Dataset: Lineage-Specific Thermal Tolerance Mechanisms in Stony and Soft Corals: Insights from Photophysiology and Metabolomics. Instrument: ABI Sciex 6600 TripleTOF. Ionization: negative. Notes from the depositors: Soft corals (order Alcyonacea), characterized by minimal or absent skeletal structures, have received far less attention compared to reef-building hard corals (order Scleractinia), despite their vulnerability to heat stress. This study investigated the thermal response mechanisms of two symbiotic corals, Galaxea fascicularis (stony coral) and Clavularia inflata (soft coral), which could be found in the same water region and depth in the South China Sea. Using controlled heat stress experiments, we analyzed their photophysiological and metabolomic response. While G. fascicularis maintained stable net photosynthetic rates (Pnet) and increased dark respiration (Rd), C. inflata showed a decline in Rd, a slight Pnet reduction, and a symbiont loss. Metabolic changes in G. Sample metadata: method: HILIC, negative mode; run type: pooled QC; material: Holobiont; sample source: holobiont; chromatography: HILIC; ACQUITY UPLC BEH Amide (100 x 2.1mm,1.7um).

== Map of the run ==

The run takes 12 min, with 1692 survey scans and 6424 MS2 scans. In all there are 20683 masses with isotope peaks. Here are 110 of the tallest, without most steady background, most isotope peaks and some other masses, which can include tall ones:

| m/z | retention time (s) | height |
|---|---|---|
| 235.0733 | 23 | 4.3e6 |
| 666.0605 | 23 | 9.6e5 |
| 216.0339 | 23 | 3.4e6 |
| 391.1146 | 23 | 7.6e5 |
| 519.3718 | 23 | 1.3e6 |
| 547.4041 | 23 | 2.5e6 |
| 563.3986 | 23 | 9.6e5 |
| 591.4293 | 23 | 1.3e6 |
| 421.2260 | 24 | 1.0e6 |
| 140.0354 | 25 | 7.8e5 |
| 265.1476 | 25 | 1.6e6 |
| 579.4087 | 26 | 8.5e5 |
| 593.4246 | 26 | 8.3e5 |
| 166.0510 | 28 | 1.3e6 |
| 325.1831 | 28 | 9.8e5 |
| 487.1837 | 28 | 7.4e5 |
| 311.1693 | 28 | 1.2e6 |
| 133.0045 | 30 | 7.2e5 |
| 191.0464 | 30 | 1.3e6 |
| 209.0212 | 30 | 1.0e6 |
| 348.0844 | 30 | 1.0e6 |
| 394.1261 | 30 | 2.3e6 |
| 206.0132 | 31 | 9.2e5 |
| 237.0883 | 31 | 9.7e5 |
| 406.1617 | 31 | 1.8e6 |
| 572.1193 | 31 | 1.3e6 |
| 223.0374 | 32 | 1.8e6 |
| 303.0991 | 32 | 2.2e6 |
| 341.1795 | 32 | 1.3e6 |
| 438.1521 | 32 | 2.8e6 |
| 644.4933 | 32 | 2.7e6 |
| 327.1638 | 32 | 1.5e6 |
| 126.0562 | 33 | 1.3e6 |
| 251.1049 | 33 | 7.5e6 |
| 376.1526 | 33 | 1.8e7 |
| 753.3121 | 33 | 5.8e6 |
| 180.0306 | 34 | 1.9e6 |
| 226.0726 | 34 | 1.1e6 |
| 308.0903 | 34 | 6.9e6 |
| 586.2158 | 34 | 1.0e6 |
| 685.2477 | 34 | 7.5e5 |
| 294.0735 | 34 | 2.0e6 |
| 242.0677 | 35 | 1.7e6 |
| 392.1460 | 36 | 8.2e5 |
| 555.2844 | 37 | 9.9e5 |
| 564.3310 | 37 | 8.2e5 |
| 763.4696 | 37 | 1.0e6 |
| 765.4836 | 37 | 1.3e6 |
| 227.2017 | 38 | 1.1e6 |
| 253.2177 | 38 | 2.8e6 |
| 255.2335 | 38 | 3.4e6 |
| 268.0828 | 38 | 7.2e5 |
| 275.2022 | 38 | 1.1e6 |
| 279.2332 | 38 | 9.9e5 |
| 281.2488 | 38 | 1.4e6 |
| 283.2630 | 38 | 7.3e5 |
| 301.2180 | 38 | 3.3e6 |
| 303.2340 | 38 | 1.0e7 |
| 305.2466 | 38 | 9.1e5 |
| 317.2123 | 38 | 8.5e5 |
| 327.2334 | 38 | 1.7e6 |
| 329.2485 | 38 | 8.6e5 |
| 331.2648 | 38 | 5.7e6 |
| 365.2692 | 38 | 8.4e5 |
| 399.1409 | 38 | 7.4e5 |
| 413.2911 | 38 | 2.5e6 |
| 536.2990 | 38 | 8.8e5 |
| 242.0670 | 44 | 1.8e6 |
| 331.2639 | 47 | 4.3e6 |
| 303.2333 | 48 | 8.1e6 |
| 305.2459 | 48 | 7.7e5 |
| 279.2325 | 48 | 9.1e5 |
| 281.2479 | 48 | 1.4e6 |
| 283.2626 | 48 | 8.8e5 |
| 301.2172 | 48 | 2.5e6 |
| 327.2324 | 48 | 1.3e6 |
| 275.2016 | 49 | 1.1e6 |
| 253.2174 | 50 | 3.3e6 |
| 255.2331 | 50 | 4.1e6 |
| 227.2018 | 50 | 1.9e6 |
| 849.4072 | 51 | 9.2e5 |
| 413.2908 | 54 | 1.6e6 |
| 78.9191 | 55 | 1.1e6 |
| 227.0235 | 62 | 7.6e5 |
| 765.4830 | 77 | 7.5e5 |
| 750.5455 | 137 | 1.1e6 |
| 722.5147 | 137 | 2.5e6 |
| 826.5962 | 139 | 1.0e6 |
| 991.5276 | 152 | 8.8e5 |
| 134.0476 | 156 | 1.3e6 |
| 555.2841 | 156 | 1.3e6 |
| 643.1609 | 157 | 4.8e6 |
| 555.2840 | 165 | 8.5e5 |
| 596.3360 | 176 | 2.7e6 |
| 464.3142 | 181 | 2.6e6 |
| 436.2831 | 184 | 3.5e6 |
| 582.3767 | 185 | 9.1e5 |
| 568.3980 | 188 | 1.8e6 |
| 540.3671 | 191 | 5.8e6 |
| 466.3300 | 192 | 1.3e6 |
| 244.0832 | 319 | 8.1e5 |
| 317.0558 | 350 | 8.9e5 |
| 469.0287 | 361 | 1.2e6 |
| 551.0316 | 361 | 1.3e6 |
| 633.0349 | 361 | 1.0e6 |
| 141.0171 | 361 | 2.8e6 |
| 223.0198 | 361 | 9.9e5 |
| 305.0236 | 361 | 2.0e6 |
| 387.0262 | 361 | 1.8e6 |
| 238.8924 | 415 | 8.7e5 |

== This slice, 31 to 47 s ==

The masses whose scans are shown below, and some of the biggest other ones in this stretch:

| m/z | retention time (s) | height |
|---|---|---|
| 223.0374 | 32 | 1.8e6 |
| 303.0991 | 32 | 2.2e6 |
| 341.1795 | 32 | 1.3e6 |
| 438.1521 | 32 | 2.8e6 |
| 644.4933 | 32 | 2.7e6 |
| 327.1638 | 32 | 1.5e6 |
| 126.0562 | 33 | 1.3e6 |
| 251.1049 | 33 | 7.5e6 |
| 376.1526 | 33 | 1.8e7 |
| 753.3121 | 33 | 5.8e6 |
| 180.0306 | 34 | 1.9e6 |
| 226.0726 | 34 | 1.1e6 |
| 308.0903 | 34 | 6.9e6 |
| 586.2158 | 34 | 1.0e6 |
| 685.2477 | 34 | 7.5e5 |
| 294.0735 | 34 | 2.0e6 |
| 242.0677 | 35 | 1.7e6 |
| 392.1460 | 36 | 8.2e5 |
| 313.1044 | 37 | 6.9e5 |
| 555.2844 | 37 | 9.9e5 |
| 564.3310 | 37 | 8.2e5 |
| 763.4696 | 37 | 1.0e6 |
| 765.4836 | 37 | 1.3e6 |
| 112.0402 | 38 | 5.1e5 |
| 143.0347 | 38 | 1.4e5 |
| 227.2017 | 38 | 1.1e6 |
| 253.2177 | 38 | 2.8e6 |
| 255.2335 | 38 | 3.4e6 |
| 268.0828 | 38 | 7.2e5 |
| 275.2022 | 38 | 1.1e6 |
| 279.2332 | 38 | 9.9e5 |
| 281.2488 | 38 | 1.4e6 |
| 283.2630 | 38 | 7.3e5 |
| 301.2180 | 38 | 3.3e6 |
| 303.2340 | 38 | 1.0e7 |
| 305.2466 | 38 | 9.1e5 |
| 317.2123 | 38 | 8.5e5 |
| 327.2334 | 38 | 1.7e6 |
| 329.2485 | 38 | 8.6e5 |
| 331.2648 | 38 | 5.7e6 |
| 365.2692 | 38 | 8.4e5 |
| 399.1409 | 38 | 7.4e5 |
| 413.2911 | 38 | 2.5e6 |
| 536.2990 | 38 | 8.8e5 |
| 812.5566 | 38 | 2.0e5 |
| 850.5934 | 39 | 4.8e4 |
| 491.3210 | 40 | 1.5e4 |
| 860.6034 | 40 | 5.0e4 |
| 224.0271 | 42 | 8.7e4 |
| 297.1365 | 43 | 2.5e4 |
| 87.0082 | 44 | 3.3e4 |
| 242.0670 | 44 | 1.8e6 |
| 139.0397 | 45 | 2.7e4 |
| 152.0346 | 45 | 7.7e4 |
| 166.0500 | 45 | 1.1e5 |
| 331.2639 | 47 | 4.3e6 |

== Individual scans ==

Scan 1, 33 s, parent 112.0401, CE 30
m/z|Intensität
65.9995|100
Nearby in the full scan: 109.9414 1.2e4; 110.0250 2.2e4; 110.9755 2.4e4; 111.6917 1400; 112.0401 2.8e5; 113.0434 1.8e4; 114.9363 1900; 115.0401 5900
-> [M-H]- of C5H7NO2; a weak lead is Ethyl cyanoacetate, CCOC(=O)CC#N or something close to it. Likely class: Carboxylic acids and derivatives.
Peaks: 65.9995 C3NO- (loss of C2H6O)
Structure candidates for C5H7NO2 [M-H]-, most likely first: Ethyl cyanoacetate, CCOC(=O)CC#N (0.48); none of these (0.52)

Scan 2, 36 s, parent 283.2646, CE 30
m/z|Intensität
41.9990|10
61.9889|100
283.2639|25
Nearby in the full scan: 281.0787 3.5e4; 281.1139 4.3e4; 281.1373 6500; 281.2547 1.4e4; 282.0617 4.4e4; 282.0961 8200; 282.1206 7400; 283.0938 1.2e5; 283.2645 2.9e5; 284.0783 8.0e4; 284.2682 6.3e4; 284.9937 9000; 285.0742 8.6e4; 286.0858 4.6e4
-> Ion formula C18H35O2-; adduct and structure open. A better scan would help confirm this. Some main peaks are unassigned, so the spectrum may be mixed.

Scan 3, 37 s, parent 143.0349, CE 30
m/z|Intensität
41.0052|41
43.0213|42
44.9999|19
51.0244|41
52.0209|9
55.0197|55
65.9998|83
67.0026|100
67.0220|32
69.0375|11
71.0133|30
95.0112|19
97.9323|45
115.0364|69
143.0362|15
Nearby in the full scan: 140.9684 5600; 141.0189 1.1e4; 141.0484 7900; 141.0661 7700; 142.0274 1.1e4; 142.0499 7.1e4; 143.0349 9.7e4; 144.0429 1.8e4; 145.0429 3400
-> Ion formula C6H7O4-; adduct and structure open.

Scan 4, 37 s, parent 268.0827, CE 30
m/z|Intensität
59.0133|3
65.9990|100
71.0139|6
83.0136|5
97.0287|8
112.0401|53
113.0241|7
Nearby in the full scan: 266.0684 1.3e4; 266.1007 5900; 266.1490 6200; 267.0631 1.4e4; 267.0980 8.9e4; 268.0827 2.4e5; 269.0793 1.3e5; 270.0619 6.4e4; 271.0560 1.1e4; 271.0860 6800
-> Best ion formula, uncertain: C12H14NO6-. This ion alone may not settle the call.
Peaks: 65.9990 C3NO-; 71.0139 C3H3O2-; 83.0136 C4H3O2-; 97.0287 C5H5O2-; 112.0401 C5H6NO2-; 113.0241 C5H5O3-

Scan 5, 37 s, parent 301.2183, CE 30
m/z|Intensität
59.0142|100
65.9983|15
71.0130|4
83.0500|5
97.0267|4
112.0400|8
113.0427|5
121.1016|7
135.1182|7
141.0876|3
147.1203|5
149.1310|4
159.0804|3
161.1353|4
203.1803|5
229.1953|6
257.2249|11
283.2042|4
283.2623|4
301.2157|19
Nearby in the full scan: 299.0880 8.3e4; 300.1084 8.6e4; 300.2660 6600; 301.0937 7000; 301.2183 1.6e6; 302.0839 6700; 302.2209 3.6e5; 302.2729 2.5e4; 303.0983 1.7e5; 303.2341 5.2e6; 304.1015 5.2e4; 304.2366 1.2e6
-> Ion formula C20H29O2-; adduct and structure open. Likely class: Fatty Acyls. Possibly formed in the source.
Peaks: 59.0142 C2H3O2-; 83.0500 C5H7O-; 121.1016 C9H13-; 135.1182 C10H15-; 203.1803 C15H23- (loss of C5H6O2); 229.1953 C17H25- (loss of C3H4O2); 257.2249 C19H29- (loss of CO2); 301.2157 C20H29O2- precursor

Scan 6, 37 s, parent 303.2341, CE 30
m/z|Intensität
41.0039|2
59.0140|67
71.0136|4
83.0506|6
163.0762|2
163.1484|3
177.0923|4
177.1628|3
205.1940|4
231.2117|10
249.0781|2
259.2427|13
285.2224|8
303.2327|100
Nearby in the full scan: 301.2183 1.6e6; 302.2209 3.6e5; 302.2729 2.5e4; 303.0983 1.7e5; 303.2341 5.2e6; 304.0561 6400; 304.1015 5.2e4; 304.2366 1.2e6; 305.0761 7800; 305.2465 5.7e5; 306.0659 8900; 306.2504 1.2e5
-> [M-H]- of C20H32O2. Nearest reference: FA 20:4; the fit is partial. Class: fatty acid.
Peaks: 59.0140 C2H3O2-; 71.0136 C3H3O2-; 83.0506 C5H7O-; 163.0762 C10H11O2-; 177.0923 C11H13O2-; 177.1628 C13H21-; 205.1940 C15H25- (loss of C5H6O2); 231.2117 C17H27- (loss of C3H4O2); 259.2427 C19H31- (loss of CO2); 285.2224 C20H29O- (loss of H2O); 303.2327 C20H31O2- precursor

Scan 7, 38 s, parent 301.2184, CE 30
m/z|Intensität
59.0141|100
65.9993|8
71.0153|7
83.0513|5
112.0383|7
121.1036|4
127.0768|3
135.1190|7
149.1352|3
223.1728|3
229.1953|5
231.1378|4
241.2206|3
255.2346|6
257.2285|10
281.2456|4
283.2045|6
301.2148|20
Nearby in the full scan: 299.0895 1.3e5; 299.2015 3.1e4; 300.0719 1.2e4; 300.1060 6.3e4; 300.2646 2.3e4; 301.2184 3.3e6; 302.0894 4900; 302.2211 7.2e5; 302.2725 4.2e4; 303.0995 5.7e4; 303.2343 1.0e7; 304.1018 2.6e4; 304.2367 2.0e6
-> Ion formula C20H29O2-; adduct and structure open. Likely class: Fatty Acyls. Possibly formed in the source.
Peaks: 59.0141 C2H3O2-; 83.0513 C5H7O-; 135.1190 C10H15-; 229.1953 C17H25- (loss of C3H4O2); 257.2285 C19H29- (loss of CO2); 283.2045 C20H27O- (loss of H2O); 301.2148 C20H29O2- precursor

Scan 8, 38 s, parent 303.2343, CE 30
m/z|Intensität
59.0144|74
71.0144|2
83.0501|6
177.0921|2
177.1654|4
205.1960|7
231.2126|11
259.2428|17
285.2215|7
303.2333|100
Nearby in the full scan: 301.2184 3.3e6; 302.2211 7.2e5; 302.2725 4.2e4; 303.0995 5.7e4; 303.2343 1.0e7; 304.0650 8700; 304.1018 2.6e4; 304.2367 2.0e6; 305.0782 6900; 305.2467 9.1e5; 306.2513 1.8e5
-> C20H32O2, [M-H]-: FA 20:4 or an isomer (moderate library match). Double-bond position and branching are not determined. (fatty acid).
Peaks: 59.0144 C2H3O2-; 71.0144 C3H3O2-; 83.0501 C5H7O-; 177.0921 C11H13O2-; 177.1654 C13H21-; 205.1960 C15H25- (loss of C5H6O2); 231.2126 C17H27- (loss of C3H4O2); 259.2428 C19H31- (loss of CO2); 285.2215 C20H29O- (loss of H2O); 303.2333 C20H31O2- precursor

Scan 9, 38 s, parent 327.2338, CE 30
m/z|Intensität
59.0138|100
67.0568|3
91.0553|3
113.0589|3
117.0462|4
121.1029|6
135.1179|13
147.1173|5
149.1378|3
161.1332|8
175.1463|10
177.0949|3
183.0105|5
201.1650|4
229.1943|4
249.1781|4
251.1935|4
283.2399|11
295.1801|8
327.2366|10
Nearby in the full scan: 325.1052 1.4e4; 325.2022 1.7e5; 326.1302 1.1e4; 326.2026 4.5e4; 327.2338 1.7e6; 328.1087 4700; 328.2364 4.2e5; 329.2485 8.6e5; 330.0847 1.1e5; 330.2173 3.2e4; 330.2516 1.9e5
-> Lipid FA 22:6 (C22H32O2, [M-H]-); chains and positions are not fixed.
Peaks: 59.0138 C2H3O2-; 121.1029 C9H13-; 135.1179 C10H15-; 147.1173 C11H15-; 161.1332 C12H17-; 201.1650 C15H21-; 283.2399 C21H31- (loss of CO2)

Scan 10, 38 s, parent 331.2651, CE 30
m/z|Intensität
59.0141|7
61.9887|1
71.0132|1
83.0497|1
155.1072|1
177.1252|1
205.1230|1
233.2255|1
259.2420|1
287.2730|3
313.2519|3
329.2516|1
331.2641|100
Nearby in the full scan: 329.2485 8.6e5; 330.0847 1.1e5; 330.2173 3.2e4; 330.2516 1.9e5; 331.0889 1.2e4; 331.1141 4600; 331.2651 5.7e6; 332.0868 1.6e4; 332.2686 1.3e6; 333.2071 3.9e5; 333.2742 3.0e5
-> Ion formula C22H35O2-; adduct and structure open. Likely class: Fatty Acyls.
Peaks: 59.0141 C2H3O2-; 71.0132 C3H3O2-; 83.0497 C5H7O-; 155.1072 C9H15O2-; 205.1230 C13H17O2-; 233.2255 C17H29- (loss of C5H6O2); 259.2420 C19H31- (loss of C3H4O2); 287.2730 C21H35- (loss of CO2); 313.2519 C22H33O- (loss of H2O); 331.2641 C22H35O2- precursor

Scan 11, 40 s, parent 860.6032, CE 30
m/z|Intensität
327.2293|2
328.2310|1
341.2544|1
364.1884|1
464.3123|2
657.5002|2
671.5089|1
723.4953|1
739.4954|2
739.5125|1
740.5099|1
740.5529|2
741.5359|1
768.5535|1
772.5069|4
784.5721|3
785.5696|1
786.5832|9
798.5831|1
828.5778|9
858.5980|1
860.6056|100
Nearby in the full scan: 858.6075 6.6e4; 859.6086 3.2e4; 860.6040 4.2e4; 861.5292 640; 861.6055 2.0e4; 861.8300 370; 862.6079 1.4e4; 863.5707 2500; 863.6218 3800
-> Best ion formula, uncertain: C46H87NO11P-. This ion alone may not settle the call.
Peaks: 657.5002 C34H74O9P-; 739.5125 C38H76O11P-; 740.5099 C37H75NO11P-; 740.5529 C42H79NO7P-; 768.5535 C43H79NO8P- (loss of C3H8O3); 772.5069 C41H75NO10P- (loss of C5H12O); 784.5721 C40H83NO11P- (loss of C6H4); 785.5696 C44H82O9P- (loss of C2H5NO2); 828.5778 C45H83NO10P- (loss of CH4O); 860.6056 C46H87NO11P- precursor

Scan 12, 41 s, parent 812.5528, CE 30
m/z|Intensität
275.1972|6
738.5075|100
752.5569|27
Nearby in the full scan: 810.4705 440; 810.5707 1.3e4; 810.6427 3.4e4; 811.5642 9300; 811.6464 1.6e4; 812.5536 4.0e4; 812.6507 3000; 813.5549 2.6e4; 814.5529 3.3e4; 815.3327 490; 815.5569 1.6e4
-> Best ion formula, uncertain: C44H79NO10P-. Likely class: Glycerophospholipids.

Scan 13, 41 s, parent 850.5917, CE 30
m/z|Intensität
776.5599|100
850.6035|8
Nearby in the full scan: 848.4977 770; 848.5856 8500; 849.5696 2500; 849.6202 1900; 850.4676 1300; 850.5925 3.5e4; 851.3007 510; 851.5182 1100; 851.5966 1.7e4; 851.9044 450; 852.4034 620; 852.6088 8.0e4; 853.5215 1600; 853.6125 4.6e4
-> Likely the lipid PC O-38:6 (C46H82NO7P, [M+CH3COO]-).

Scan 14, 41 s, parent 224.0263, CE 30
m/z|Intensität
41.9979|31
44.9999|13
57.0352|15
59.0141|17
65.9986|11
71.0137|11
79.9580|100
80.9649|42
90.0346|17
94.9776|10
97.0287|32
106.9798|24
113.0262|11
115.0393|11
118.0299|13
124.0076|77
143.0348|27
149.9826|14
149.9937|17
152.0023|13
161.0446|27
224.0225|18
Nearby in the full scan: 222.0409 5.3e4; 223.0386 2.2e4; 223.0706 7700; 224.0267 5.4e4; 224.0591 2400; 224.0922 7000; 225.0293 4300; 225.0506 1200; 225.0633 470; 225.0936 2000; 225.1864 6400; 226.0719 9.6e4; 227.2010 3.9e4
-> C6H10NO6S-; most likely C6H11NO6S as [M-H]-. No structure assigned.
Peaks: 41.9979 CNO-; 57.0352 C3H5O-; 59.0141 C2H3O2-; 65.9986 C3NO-; 71.0137 C3H3O2-; 80.9649 HO3S-; 90.0346 C6H4N-; 97.0287 C5H5O2-; 106.9798 C2H3O3S-; 115.0393 C5H7O3-; 124.0076 C2H6NO3S-; 143.0348 C6H7O4- (loss of H3NO2S); 152.0023 C3H6NO4S- (loss of C3H4O2); 161.0446 C6H9O5- (loss of HNOS); 224.0225 C6H10NO6S- precursor
Structure candidates for C6H11NO6S [M-H]-, most likely first: CCOC(=O)C(=O)NCCS(=O)(=O)O (in silico) (0.22); none of these (0.78)

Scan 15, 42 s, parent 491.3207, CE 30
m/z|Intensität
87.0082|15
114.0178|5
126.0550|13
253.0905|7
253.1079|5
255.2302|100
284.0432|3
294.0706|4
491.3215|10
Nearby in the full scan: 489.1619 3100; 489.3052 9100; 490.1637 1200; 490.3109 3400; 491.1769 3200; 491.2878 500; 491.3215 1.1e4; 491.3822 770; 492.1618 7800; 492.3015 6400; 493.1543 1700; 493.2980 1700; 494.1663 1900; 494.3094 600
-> Best ion formula, uncertain: C25H47O9-.
Peaks: 87.0082 C3H3O3-; 253.0905 C9H17O8-; 253.1079 C13H17O5-; 255.2302 C16H31O2-; 491.3215 C25H47O9- precursor

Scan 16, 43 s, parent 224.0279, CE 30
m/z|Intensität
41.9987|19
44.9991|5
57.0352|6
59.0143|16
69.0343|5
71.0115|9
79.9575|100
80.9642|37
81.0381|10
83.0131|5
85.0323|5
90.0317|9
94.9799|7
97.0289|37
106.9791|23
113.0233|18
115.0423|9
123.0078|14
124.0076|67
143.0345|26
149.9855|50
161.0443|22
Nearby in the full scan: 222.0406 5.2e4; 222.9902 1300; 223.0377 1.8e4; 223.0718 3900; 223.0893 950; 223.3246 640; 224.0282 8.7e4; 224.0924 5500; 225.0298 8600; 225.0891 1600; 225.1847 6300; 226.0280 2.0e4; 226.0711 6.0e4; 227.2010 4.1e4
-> Fragments with one fitting formula: 59.0143 C2H3O2-.

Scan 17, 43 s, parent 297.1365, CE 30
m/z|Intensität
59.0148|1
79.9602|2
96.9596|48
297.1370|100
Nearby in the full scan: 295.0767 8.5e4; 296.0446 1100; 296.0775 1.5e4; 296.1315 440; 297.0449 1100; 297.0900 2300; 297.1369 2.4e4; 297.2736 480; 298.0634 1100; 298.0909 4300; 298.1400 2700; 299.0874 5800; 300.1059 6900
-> C12H25O6S-; most likely C12H26O6S as [M-H]-. No structure assigned. Likely class: Organic sulfuric acids and derivatives.
Peaks: 96.9596 HO4S-; 297.1370 C12H25O6S- precursor

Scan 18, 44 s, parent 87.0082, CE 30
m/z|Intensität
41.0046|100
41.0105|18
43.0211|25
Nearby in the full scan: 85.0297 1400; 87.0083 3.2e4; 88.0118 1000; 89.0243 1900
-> Best ion formula, uncertain: C3H3O3-.
Peaks: 41.0046 C2HO- (loss of CH2O2)

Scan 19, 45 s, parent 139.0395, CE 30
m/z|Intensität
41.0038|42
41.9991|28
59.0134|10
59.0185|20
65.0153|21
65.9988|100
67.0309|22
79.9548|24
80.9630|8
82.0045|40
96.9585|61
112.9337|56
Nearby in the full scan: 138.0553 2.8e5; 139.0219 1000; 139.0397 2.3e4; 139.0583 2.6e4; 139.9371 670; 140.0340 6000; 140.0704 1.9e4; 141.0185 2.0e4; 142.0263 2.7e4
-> Best ion formula, uncertain: C7H7O3-. A better scan would help confirm this. Some main peaks are unassigned, so the spectrum may be mixed. The spectrum may be mixed.

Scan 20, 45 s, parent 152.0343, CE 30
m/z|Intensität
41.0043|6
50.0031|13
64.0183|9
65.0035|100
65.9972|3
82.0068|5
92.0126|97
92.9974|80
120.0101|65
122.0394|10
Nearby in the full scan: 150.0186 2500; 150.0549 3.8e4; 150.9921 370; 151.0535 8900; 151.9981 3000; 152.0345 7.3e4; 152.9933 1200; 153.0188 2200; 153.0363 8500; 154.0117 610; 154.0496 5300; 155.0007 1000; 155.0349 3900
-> Ion formula C7H6NO3-; adduct and structure open.
Peaks: 41.0043 C2HO-; 50.0031 C3N-; 64.0183 C4H2N- (loss of C3H4O3); 65.0035 C4HO- (loss of C3H5NO2)

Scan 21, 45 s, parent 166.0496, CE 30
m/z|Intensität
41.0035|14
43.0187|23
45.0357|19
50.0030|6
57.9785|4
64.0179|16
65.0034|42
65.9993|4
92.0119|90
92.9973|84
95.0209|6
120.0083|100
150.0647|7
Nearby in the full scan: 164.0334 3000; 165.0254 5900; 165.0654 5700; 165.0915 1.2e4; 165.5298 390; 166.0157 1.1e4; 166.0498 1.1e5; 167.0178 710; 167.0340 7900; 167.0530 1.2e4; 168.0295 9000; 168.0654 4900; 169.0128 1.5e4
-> Ion formula C8H8NO3-; adduct and structure open.
Peaks: 41.0035 C2HO-; 43.0187 C2H3O-; 45.0357 C2H5O-; 50.0030 C3N-; 64.0179 C4H2N-; 65.0034 C4HO-; 65.9993 C3NO-

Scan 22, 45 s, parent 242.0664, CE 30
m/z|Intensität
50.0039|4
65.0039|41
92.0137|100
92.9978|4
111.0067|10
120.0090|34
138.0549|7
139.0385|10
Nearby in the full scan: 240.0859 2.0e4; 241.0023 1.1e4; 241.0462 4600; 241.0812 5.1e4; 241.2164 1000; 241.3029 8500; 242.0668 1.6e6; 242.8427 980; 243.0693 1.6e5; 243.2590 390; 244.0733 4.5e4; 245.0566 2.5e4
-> Best ion formula, uncertain: C10H12NO6-.
Peaks: 65.0039 C4HO-; 138.0549 C7H8NO2-; 139.0385 C7H7O3-

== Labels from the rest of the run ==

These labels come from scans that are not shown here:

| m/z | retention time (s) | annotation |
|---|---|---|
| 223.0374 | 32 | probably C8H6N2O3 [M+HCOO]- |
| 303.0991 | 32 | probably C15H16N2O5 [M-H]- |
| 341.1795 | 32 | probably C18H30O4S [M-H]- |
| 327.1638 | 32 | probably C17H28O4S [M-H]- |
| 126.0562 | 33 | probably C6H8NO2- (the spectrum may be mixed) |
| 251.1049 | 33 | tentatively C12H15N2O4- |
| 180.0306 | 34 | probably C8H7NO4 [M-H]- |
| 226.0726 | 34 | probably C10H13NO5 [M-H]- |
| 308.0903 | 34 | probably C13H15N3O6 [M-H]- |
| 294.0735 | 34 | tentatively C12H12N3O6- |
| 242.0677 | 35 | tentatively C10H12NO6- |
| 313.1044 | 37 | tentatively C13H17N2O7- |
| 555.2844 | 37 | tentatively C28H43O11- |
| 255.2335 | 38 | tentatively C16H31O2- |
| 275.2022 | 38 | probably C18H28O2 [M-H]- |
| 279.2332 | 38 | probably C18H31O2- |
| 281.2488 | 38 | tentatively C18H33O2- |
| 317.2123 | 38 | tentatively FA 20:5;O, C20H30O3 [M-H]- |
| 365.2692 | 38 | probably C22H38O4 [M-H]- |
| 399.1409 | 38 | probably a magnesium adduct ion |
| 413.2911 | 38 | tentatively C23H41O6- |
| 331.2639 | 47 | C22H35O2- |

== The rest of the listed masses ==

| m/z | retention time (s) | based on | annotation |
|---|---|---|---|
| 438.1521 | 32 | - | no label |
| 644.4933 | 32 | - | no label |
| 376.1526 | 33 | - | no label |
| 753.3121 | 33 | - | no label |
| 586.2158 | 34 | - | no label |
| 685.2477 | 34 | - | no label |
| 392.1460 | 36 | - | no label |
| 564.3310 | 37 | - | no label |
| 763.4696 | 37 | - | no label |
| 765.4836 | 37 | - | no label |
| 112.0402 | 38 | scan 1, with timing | tentatively Ethyl cyanoacetate or an isomer, C5H7NO2 [M-H]-, though it may just be an in-source fragment of the molecule that gives 268.0828 (tentatively C12H14NO6-) |
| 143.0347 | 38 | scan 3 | probably C6H7O4- |
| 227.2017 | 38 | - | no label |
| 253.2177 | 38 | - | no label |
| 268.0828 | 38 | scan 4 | tentatively C12H14NO6- |
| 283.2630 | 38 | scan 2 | probably C18H35O2- (the spectrum may be mixed) |
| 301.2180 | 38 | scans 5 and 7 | C20H29O2- |
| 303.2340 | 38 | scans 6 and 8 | tentatively FA 20:4 or an isomer, C20H32O2 [M-H]- |
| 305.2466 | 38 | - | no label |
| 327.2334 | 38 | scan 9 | FA 22:6, C22H32O2 [M-H]- |
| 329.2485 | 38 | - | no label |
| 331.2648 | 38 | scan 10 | C22H35O2- |
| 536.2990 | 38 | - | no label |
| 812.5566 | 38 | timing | probably [M+Na-2H]- of the molecule that gives 850.5934 (likely PC O-38:6) |
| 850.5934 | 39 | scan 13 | likely PC O-38:6, C46H82NO7P [M+CH3COO]- |
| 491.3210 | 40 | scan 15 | tentatively C25H47O9- |
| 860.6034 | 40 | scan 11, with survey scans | probably an isotope peak of 858.6062, and not the ion that its scan alone suggests |
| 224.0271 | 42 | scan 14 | probably C6H11NO6S [M-H]- |
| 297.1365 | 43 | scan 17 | probably C12H26O6S [M-H]- |
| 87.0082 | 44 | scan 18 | tentatively C3H3O3- |
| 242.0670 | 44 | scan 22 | tentatively C10H12NO6- |
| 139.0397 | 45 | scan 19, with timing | C7H7O3-, probably an in-source fragment of the molecule that gives 242.0670 (tentatively C10H12NO6-) |
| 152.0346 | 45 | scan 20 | C7H6NO3- |
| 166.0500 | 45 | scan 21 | C8H8NO3- |

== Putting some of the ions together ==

- At 39 s, 2 masses probably come from one molecule, likely PC O-38:6 (C46H82NO7P): 850.5934 [M+CH3COO]- and 812.5566 [M+Na-2H]-.